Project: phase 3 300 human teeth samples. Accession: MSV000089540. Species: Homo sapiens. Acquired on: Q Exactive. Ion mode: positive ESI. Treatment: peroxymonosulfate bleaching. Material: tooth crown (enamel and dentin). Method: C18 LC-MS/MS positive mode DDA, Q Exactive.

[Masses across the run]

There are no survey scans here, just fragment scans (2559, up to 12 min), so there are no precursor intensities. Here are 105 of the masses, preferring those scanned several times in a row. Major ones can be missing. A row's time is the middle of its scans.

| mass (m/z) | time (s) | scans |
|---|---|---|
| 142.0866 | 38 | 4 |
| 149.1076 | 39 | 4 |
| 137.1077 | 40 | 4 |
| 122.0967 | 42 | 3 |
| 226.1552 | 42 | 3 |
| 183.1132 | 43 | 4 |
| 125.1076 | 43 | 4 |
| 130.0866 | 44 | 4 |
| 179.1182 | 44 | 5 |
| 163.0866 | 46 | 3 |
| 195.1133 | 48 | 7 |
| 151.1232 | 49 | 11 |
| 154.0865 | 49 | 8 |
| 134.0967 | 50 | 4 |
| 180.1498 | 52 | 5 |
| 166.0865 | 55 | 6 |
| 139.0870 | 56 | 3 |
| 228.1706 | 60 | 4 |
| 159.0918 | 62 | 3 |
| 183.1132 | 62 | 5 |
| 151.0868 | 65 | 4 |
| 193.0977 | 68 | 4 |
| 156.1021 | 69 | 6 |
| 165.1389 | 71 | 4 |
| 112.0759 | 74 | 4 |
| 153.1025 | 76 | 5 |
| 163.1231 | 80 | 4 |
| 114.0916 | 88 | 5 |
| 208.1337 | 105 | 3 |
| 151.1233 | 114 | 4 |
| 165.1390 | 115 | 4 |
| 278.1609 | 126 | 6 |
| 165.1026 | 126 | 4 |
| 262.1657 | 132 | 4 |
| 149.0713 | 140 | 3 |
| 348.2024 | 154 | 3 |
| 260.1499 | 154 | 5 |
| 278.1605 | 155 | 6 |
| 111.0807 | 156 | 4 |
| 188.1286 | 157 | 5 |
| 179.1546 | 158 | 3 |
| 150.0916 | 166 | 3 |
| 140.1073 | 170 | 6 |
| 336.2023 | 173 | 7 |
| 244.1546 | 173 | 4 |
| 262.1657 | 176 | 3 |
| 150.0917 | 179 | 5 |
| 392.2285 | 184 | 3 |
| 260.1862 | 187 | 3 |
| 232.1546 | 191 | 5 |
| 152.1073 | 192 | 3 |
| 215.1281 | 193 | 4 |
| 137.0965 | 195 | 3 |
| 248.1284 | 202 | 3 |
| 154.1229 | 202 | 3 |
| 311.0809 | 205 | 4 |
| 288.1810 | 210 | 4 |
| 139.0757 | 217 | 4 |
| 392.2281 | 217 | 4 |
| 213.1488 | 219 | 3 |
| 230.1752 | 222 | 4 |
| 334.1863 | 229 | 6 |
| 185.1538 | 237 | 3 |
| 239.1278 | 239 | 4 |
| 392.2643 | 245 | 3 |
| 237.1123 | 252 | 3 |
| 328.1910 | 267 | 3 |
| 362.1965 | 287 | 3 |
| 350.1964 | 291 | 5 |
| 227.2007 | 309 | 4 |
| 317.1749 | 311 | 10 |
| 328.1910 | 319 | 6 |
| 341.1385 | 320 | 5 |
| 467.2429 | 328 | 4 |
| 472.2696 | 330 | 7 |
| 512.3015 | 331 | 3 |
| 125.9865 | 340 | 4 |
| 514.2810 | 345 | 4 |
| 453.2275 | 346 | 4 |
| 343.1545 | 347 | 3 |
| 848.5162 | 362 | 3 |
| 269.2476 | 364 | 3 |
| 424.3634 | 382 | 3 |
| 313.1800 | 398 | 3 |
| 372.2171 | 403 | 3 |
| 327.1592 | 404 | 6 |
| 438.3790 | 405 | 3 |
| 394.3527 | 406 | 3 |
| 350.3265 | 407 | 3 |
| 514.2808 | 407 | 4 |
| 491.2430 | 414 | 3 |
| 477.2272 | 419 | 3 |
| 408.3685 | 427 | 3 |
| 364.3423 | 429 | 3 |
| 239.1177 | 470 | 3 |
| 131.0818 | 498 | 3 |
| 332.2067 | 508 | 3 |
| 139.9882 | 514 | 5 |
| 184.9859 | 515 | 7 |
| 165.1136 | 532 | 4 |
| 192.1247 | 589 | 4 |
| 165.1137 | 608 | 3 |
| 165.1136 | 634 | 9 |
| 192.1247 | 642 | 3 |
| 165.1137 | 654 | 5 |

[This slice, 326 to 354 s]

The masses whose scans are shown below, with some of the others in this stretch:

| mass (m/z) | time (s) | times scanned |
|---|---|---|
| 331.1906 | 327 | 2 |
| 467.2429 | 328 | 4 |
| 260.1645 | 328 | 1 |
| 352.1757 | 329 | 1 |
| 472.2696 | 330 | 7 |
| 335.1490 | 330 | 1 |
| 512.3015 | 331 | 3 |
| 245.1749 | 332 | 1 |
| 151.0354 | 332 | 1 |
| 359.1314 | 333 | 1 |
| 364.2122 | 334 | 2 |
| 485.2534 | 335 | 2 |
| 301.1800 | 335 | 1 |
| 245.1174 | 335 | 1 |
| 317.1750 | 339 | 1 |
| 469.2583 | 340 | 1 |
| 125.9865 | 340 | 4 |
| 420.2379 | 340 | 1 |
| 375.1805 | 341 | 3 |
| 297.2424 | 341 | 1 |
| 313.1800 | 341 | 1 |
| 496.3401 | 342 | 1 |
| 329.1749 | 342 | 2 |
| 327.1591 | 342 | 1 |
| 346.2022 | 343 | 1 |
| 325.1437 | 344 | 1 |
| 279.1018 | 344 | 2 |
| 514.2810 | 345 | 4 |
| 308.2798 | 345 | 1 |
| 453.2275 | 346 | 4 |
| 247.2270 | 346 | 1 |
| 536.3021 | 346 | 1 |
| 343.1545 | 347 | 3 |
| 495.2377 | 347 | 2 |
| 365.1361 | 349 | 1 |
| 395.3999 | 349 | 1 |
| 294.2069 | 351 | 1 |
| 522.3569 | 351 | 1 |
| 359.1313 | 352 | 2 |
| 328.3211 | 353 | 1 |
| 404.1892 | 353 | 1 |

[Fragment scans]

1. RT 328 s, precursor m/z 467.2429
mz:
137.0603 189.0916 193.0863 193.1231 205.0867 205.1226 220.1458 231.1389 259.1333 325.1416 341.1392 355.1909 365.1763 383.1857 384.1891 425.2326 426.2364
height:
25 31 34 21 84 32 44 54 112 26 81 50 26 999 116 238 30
Best ion formula, uncertain: C28H35O6+.
Peak formulas, by exact mass:
- m/z 205.0867 C12H13O3+
- m/z 231.1389 C15H19O2+
- m/z 259.1333 C16H19O3+
- m/z 341.1392 C20H21O5+ loss of C8H14O
- m/z 355.1909 C22H27O4+ loss of C6H8O2
- m/z 383.1857 C23H27O5+ loss of C5H8O
- m/z 425.2326 C26H33O5+ loss of C2H2O

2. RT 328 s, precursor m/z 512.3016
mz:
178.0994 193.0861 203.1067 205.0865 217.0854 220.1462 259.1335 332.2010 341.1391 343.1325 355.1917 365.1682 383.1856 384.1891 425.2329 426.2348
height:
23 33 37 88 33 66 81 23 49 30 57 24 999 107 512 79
Best ion formula, uncertain: C30H42NO6+. This ion alone may not settle the call.
Peak formulas, by exact mass:
- m/z 205.0865 C12H13O3+
- m/z 259.1335 C16H19O3+
- m/z 341.1391 C20H21O5+ loss of C10H21NO
- m/z 355.1917 C22H27O4+ loss of C8H15NO2
- m/z 383.1856 C23H27O5+ loss of C7H15NO
- m/z 425.2329 C26H33O5+ loss of C4H9NO

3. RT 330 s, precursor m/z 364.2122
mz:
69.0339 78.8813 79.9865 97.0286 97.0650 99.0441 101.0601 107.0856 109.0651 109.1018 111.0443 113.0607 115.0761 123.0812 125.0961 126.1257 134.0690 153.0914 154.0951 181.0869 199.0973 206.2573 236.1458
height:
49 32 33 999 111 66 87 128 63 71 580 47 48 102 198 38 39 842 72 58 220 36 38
Best ion formula, uncertain: C20H30NO5+.
Peak formulas, by exact mass:
- m/z 69.0339 C4H5O+
- m/z 97.0286 C5H5O2+
- m/z 97.0650 C6H9O+
- m/z 99.0441 C5H7O2+
- m/z 101.0601 C5H9O2+
- m/z 107.0856 C8H11+
- m/z 109.0651 C7H9O+
- m/z 109.1018 C8H13+
- m/z 111.0443 C6H7O2+
- m/z 113.0607 C6H9O2+
- m/z 115.0761 C6H11O2+
- m/z 125.0961 C8H13O+
- m/z 153.0914 C9H13O2+
- m/z 181.0869 C10H13O3+ loss of C10H17NO2
- m/z 199.0973 C10H15O4+ loss of C10H15NO

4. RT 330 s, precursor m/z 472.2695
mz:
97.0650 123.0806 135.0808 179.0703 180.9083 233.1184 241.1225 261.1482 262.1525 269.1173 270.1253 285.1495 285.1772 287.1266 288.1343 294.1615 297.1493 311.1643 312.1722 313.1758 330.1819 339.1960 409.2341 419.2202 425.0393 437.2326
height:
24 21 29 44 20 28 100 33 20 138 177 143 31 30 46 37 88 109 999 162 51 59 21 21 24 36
Ion C27H38NO6+, likely [M+NH4]+ of C27H34O6; structure open.
Peak formulas, by exact mass:
- m/z 179.0703 C10H11O3+
- m/z 241.1225 C16H17O2+
- m/z 269.1173 C17H17O3+
- m/z 270.1253 C17H18O3+•
- m/z 285.1495 C18H21O3+ loss of C9H17NO3
- m/z 297.1493 C19H21O3+ loss of C8H17NO3
- m/z 311.1643 C20H23O3+ loss of C7H15NO3
- m/z 312.1722 C20H24O3+•
- m/z 339.1960 C22H27O3+ loss of C5H11NO3

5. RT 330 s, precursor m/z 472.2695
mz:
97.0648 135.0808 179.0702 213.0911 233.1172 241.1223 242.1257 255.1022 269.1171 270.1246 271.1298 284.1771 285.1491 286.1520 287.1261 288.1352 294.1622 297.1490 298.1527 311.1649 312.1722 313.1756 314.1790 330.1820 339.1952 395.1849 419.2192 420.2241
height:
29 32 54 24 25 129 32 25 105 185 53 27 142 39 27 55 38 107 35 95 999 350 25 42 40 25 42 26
Ion C27H38NO6+, likely [M+NH4]+ of C27H34O6; structure open.
Peak formulas, by exact mass:
- m/z 179.0702 C10H11O3+
- m/z 241.1223 C16H17O2+
- m/z 269.1171 C17H17O3+
- m/z 270.1246 C17H18O3+•
- m/z 285.1491 C18H21O3+ loss of C9H17NO3
- m/z 297.1490 C19H21O3+ loss of C8H17NO3
- m/z 311.1649 C20H23O3+ loss of C7H15NO3
- m/z 312.1722 C20H24O3+•
- m/z 339.1952 C22H27O3+ loss of C5H11NO3

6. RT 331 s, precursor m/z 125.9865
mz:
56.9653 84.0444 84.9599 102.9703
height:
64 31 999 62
Reads as calcium adduct ion (CaC3H4NO2+).

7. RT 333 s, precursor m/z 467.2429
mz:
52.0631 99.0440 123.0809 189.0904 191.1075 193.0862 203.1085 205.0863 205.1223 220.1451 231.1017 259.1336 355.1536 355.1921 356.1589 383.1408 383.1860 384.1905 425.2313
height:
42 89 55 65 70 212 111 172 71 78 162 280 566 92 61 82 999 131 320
Best ion formula, uncertain: C28H35O6+.
Peak formulas, by exact mass:
- m/z 99.0440 C5H7O2+
- m/z 189.0904 C12H13O2+
- m/z 191.1075 C12H15O2+
- m/z 193.0862 C11H13O3+
- m/z 205.0863 C12H13O3+
- m/z 205.1223 C13H17O2+
- m/z 231.1017 C14H15O3+
- m/z 259.1336 C16H19O3+
- m/z 355.1536 C21H23O5+ loss of C7H12O
- m/z 355.1921 C22H27O4+ loss of C6H8O2
- m/z 383.1860 C23H27O5+ loss of C5H8O
- m/z 425.2313 C26H33O5+ loss of C2H2O

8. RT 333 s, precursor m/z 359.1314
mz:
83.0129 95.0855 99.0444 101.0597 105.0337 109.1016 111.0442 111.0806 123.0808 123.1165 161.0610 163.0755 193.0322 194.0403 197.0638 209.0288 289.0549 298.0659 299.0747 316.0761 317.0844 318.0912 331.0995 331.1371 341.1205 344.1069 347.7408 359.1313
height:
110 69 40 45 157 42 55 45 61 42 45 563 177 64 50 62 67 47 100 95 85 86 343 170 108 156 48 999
Best ion formula, uncertain: C20H23O4S+.
Peak formulas, by exact mass:
- m/z 83.0129 C4H3O2+
- m/z 95.0855 C7H11+
- m/z 99.0444 C5H7O2+
- m/z 101.0597 C5H9O2+
- m/z 105.0337 C7H5O+
- m/z 109.1016 C8H13+
- m/z 111.0442 C6H7O2+
- m/z 111.0806 C7H11O+
- m/z 123.1165 C9H15+
- m/z 161.0610 C10H9O2+ loss of C10H14O2S
- m/z 163.0755 C10H11O2+ loss of C10H12O2S
- m/z 193.0322 C10H9O2S+ loss of C10H14O2
- m/z 194.0403 C10H10O2S+•
- m/z 197.0638 C10H13O2S+ loss of C10H10O2
- m/z 299.0747 C17H15O3S+ loss of C3H8O
- m/z 316.0761 C17H16O4S+•
- m/z 317.0844 C17H17O4S+ loss of C3H6
- m/z 331.0995 C18H19O4S+ loss of C2H4
- m/z 331.1371 C19H23O3S+ loss of CO
- m/z 341.1205 C20H21O3S+ loss of H2O
- m/z 344.1069 C19H20O4S+•
- m/z 359.1313 precursor

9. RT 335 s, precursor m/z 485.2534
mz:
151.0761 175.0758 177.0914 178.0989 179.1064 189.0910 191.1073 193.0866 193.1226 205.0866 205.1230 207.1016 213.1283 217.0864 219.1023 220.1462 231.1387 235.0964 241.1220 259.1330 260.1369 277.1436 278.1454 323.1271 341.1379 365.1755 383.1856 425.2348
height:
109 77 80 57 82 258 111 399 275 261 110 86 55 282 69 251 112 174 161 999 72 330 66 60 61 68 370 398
Ion C28H37O7+, likely [M+H]+ of C28H36O7; structure open.
Chance of each structure for C28H36O7 [M+H]+:
- CCCc1c(OCCCOc2ccc(C(C)=O)c(OC)c2CCC)ccc2c1OC(C(=O)O)CC2: 39%
- none of these: 61%
Peak formulas, by exact mass:
- m/z 151.0761 C9H11O2+
- m/z 175.0758 C11H11O2+
- m/z 177.0914 C11H13O2+
- m/z 179.1064 C11H15O2+
- m/z 189.0910 C12H13O2+
- m/z 191.1073 C12H15O2+
- m/z 193.0866 C11H13O3+
- m/z 193.1226 C12H17O2+
- m/z 205.0866 C12H13O3+
- m/z 205.1230 C13H17O2+
- m/z 207.1016 C12H15O3+
- m/z 213.1283 C15H17O+
- m/z 217.0864 C13H13O3+
- m/z 219.1023 C13H15O3+
- m/z 220.1462 C14H20O2+•
- m/z 231.1387 C15H19O2+
- m/z 235.0964 C13H15O4+
- m/z 241.1220 C16H17O2+
- m/z 259.1330 C16H19O3+
- m/z 277.1436 C16H21O4+
- m/z 323.1271 C20H19O4+ loss of C8H18O3
- m/z 341.1379 C20H21O5+ loss of C8H16O2
- m/z 365.1755 C23H25O4+ loss of C5H12O3
- m/z 383.1856 C23H27O5+ loss of C5H10O2
- m/z 425.2348 C26H33O5+ loss of C2H4O2

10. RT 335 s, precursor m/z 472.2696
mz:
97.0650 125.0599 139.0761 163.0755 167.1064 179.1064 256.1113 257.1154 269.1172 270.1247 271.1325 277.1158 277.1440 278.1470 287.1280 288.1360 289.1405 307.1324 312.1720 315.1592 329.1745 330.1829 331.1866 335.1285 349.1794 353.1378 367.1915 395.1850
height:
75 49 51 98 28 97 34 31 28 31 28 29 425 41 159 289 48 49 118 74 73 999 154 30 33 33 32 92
Best ion formula, uncertain: C27H38NO6+.
Peak formulas, by exact mass:
- m/z 97.0650 C6H9O+
- m/z 125.0599 C7H9O2+
- m/z 139.0761 C8H11O2+
- m/z 163.0755 C10H11O2+
- m/z 179.1064 C11H15O2+
- m/z 277.1440 C16H21O4+ loss of C11H17NO2
- m/z 287.1280 C17H19O4+ loss of C10H19NO2
- m/z 288.1360 C17H20O4+•
- m/z 312.1720 C20H24O3+•
- m/z 315.1592 C19H23O4+ loss of C8H15NO2
- m/z 329.1745 C20H25O4+ loss of C7H13NO2
- m/z 330.1829 C20H26O4+•
- m/z 395.1850 C24H27O5+

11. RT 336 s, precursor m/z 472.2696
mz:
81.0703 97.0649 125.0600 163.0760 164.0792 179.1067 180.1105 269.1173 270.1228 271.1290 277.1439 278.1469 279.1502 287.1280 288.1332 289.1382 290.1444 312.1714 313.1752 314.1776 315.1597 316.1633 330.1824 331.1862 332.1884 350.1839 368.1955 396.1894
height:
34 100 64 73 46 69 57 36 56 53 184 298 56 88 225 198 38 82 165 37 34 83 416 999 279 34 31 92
Best ion formula, uncertain: C27H38NO6+. A better scan would help confirm this. Much of the strong signal is not assigned to this ion.

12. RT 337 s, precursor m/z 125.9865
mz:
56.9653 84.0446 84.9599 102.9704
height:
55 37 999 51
Reads as calcium adduct ion (CaC3H4NO2+).

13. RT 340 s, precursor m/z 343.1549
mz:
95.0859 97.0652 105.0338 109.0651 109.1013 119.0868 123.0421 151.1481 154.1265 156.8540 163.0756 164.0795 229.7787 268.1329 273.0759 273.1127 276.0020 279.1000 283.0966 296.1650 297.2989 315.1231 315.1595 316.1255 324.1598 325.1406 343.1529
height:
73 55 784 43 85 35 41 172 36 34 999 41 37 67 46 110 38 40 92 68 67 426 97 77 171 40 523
Tentatively Di(propylene glycol) dibenzoate, CC(COCC(C)OC(=O)c1ccccc1)OC(=O)c1ccccc1 (C20H22O5, [M+H]+). A better scan would help confirm this.
Chance of each structure for C20H22O5 [M+H]+:
- Di(propylene glycol) dibenzoate, CC(COCC(C)OC(=O)c1ccccc1)OC(=O)c1ccccc1: 60%
- Cc1ccc2c(c1C(=O)C=CC(C)(C)O)C(=O)C(O)=C(C(C)C)C2=O: 8%
- triptobenzene K, CC(C)c1cc(O)c2c(c1O)C(=O)CC1C3=C(CCC21C)C(=O)OC3: 5%
- 2-(2-benzoyloxypropoxy)propyl benzoate, CC(COC(=O)c1ccccc1)OCC(C)OC(=O)c1ccccc1: 3%
- none of these: 24%
Peak formulas, by exact mass:
- m/z 95.0859 C7H11+
- m/z 97.0652 C6H9O+
- m/z 105.0338 C7H5O+
- m/z 109.0651 C7H9O+
- m/z 109.1013 C8H13+
- m/z 163.0756 C10H11O2+ loss of C10H12O3
- m/z 273.0759 C15H13O5+ loss of C5H10
- m/z 273.1127 C16H17O4+ loss of C4H6O
- m/z 283.0966 C17H15O4+ loss of C3H8O
- m/z 315.1231 C18H19O5+ loss of C2H4
- m/z 315.1595 C19H23O4+ loss of CO
- m/z 343.1529 precursor

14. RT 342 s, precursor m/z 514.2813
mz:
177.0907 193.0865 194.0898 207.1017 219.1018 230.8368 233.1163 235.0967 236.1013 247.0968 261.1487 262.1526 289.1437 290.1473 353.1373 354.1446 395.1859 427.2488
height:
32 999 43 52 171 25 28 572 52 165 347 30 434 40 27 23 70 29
Best ion formula, uncertain: C29H40NO7+.
Peak formulas, by exact mass:
- m/z 193.0865 C11H13O3+
- m/z 207.1017 C12H15O3+
- m/z 219.1018 C13H15O3+
- m/z 235.0967 C13H15O4+
- m/z 247.0968 C14H15O4+
- m/z 261.1487 C16H21O3+
- m/z 289.1437 C17H21O4+
- m/z 395.1859 C24H27O5+ loss of C5H13NO2

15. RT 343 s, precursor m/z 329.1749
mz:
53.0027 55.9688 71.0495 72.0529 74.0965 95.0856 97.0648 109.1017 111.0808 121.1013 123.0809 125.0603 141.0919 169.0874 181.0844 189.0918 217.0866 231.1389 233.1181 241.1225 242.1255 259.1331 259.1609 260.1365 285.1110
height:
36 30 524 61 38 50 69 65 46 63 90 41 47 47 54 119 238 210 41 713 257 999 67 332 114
Ion C20H25O4+, likely [M+H]+ of C20H24O4; structure open.
Peak formulas, by exact mass:
- m/z 71.0495 C4H7O+
- m/z 95.0856 C7H11+
- m/z 97.0648 C6H9O+
- m/z 109.1017 C8H13+
- m/z 111.0808 C7H11O+
- m/z 121.1013 C9H13+
- m/z 125.0603 C7H9O2+
- m/z 141.0919 C8H13O2+ loss of C12H12O2
- m/z 189.0918 C12H13O2+ loss of C8H12O2
- m/z 217.0866 C13H13O3+ loss of C7H12O
- m/z 231.1389 C15H19O2+ loss of C5H6O2
- m/z 233.1181 C14H17O3+ loss of C6H8O
- m/z 241.1225 C16H17O2+ loss of C4H8O2
- m/z 259.1331 C16H19O3+ loss of C4H6O

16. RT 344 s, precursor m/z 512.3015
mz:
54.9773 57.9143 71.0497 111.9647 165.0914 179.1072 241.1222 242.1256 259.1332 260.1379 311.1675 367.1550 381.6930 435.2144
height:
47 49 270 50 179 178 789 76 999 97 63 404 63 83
Best ion formula, uncertain: C30H42NO6+.
Peak formulas, by exact mass:
- m/z 71.0497 C4H7O+
- m/z 165.0914 C10H13O2+
- m/z 179.1072 C11H15O2+
- m/z 241.1222 C16H17O2+
- m/z 259.1332 C16H19O3+
- m/z 367.1550 C22H23O5+ loss of C8H19NO

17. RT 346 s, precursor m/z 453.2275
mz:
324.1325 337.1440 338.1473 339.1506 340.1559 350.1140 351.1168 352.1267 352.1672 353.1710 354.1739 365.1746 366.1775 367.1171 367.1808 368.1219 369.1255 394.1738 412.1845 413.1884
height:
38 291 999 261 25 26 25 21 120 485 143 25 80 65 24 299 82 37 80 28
Best ion formula, uncertain: C27H33O6+. A better scan would help confirm this. Much of the strong signal is not assigned to this ion.

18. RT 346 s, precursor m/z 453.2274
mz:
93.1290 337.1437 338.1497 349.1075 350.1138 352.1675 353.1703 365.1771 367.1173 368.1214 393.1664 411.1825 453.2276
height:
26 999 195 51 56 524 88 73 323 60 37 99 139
Ion C27H33O6+, likely [M+H]+ of C27H32O6; structure open.
Peak formulas, by exact mass:
- m/z 337.1437 C21H21O4+ loss of C6H12O2
- m/z 352.1675 C22H24O4+•
- m/z 365.1771 C23H25O4+ loss of C4H8O2
- m/z 367.1173 C21H19O6+ loss of C6H14
- m/z 411.1825 C24H27O6+ loss of C3H6
- m/z 453.2276 precursor

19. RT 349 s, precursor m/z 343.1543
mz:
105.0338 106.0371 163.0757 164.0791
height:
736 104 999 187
Tentatively Di(propylene glycol) dibenzoate, CC(COCC(C)OC(=O)c1ccccc1)OC(=O)c1ccccc1 (C20H22O5, [M+H]+). Class: Benzene and substituted derivatives.
Chance of each structure for C20H22O5 [M+H]+:
- Di(propylene glycol) dibenzoate, CC(COCC(C)OC(=O)c1ccccc1)OC(=O)c1ccccc1: 61%
- 2-(2-benzoyloxypropoxy)propyl benzoate, CC(COC(=O)c1ccccc1)OCC(C)OC(=O)c1ccccc1: 11%
- 3-(3-benzoyloxypropoxy)propyl benzoate, O=C(OCCCOCCCOC(=O)c1ccccc1)c1ccccc1: 10%
- 2-(1-benzoyloxypropan-2-yloxy)propyl benzoate, CC(COC(=O)c1ccccc1)OC(C)COC(=O)c1ccccc1: 9%
- none of these: 9%
Peak formulas, by exact mass:
- m/z 105.0338 C7H5O+
- m/z 163.0757 C10H11O2+ loss of C10H12O3

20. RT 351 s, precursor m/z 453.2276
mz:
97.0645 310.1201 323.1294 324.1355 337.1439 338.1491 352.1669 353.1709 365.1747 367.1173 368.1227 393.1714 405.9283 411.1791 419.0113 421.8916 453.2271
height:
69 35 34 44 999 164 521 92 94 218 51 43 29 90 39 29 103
Ion C27H33O6+, likely [M+H]+ of C27H32O6; structure open.
Peak formulas, by exact mass:
- m/z 97.0645 C6H9O+
- m/z 337.1439 C21H21O4+ loss of C6H12O2
- m/z 352.1669 C22H24O4+•
- m/z 365.1747 C23H25O4+ loss of C4H8O2
- m/z 367.1173 C21H19O6+ loss of C6H14
- m/z 393.1714 C24H25O5+ loss of C3H8O
- m/z 453.2271 precursor

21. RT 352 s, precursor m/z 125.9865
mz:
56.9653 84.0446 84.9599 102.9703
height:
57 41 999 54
Reads as calcium adduct ion (CaC3H4NO2+).

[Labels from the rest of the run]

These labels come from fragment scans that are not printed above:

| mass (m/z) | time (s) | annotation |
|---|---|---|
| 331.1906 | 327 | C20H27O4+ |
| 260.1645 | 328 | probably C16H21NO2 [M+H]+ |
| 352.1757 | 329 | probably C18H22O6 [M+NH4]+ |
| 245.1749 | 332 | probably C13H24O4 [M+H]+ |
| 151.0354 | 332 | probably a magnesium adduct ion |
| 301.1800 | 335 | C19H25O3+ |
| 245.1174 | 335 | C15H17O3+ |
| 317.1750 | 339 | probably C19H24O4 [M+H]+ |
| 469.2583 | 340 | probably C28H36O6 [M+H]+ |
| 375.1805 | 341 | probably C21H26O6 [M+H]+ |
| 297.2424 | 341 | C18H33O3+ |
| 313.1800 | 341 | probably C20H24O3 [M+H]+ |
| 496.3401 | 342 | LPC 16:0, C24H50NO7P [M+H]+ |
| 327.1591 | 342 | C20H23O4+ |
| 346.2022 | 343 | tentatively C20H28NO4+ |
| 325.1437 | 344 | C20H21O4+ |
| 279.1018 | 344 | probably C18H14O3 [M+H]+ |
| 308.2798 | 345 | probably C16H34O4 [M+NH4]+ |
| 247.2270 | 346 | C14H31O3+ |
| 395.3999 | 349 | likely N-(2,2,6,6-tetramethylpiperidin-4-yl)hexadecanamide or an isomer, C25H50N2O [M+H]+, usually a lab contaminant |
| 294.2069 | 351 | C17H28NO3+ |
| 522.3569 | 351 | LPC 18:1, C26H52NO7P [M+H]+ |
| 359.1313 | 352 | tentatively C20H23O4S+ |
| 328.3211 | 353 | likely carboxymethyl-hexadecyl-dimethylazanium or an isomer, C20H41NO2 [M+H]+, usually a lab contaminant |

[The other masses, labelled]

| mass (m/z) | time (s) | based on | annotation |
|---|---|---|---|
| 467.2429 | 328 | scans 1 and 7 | tentatively C28H35O6+ |
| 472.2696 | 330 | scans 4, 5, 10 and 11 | probably C27H34O6 [M+NH4]+ |
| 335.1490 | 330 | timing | probably [M+H]+ of the molecule that gives 352.1757 (C18H22O6) |
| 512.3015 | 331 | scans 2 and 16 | tentatively C30H42NO6+ |
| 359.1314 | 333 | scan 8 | tentatively C20H23O4S+ |
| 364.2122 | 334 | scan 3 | tentatively C20H30NO5+ |
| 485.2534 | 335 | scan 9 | probably C28H36O7 [M+H]+ |
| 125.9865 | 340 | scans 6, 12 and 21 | probably a calcium adduct ion |
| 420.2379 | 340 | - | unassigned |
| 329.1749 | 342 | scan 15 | probably C20H24O4 [M+H]+ |
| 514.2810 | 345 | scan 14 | tentatively C29H40NO7+ |
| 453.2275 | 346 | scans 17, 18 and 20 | probably C27H32O6 [M+H]+ |
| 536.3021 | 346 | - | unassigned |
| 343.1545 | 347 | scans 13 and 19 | tentatively Di(propylene glycol) dibenzoate, C20H22O5 [M+H]+, usually a lab contaminant |
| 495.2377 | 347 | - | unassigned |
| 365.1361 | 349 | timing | probably [M+Na]+ of the molecule that gives 343.1545 (tentatively Di(propylene glycol) dibenzoate), usually a lab contaminant |
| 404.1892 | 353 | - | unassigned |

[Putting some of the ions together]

- At 329 s, 2 masses probably come from one molecule, C18H22O6: 352.1757 [M+NH4]+ and 335.1490 [M+H]+.
- At 347 s, 2 masses probably come from one molecule, tentatively Di(propylene glycol) dibenzoate (C20H22O5), usually a lab contaminant: 343.1545 [M+H]+ and 365.1361 [M+Na]+.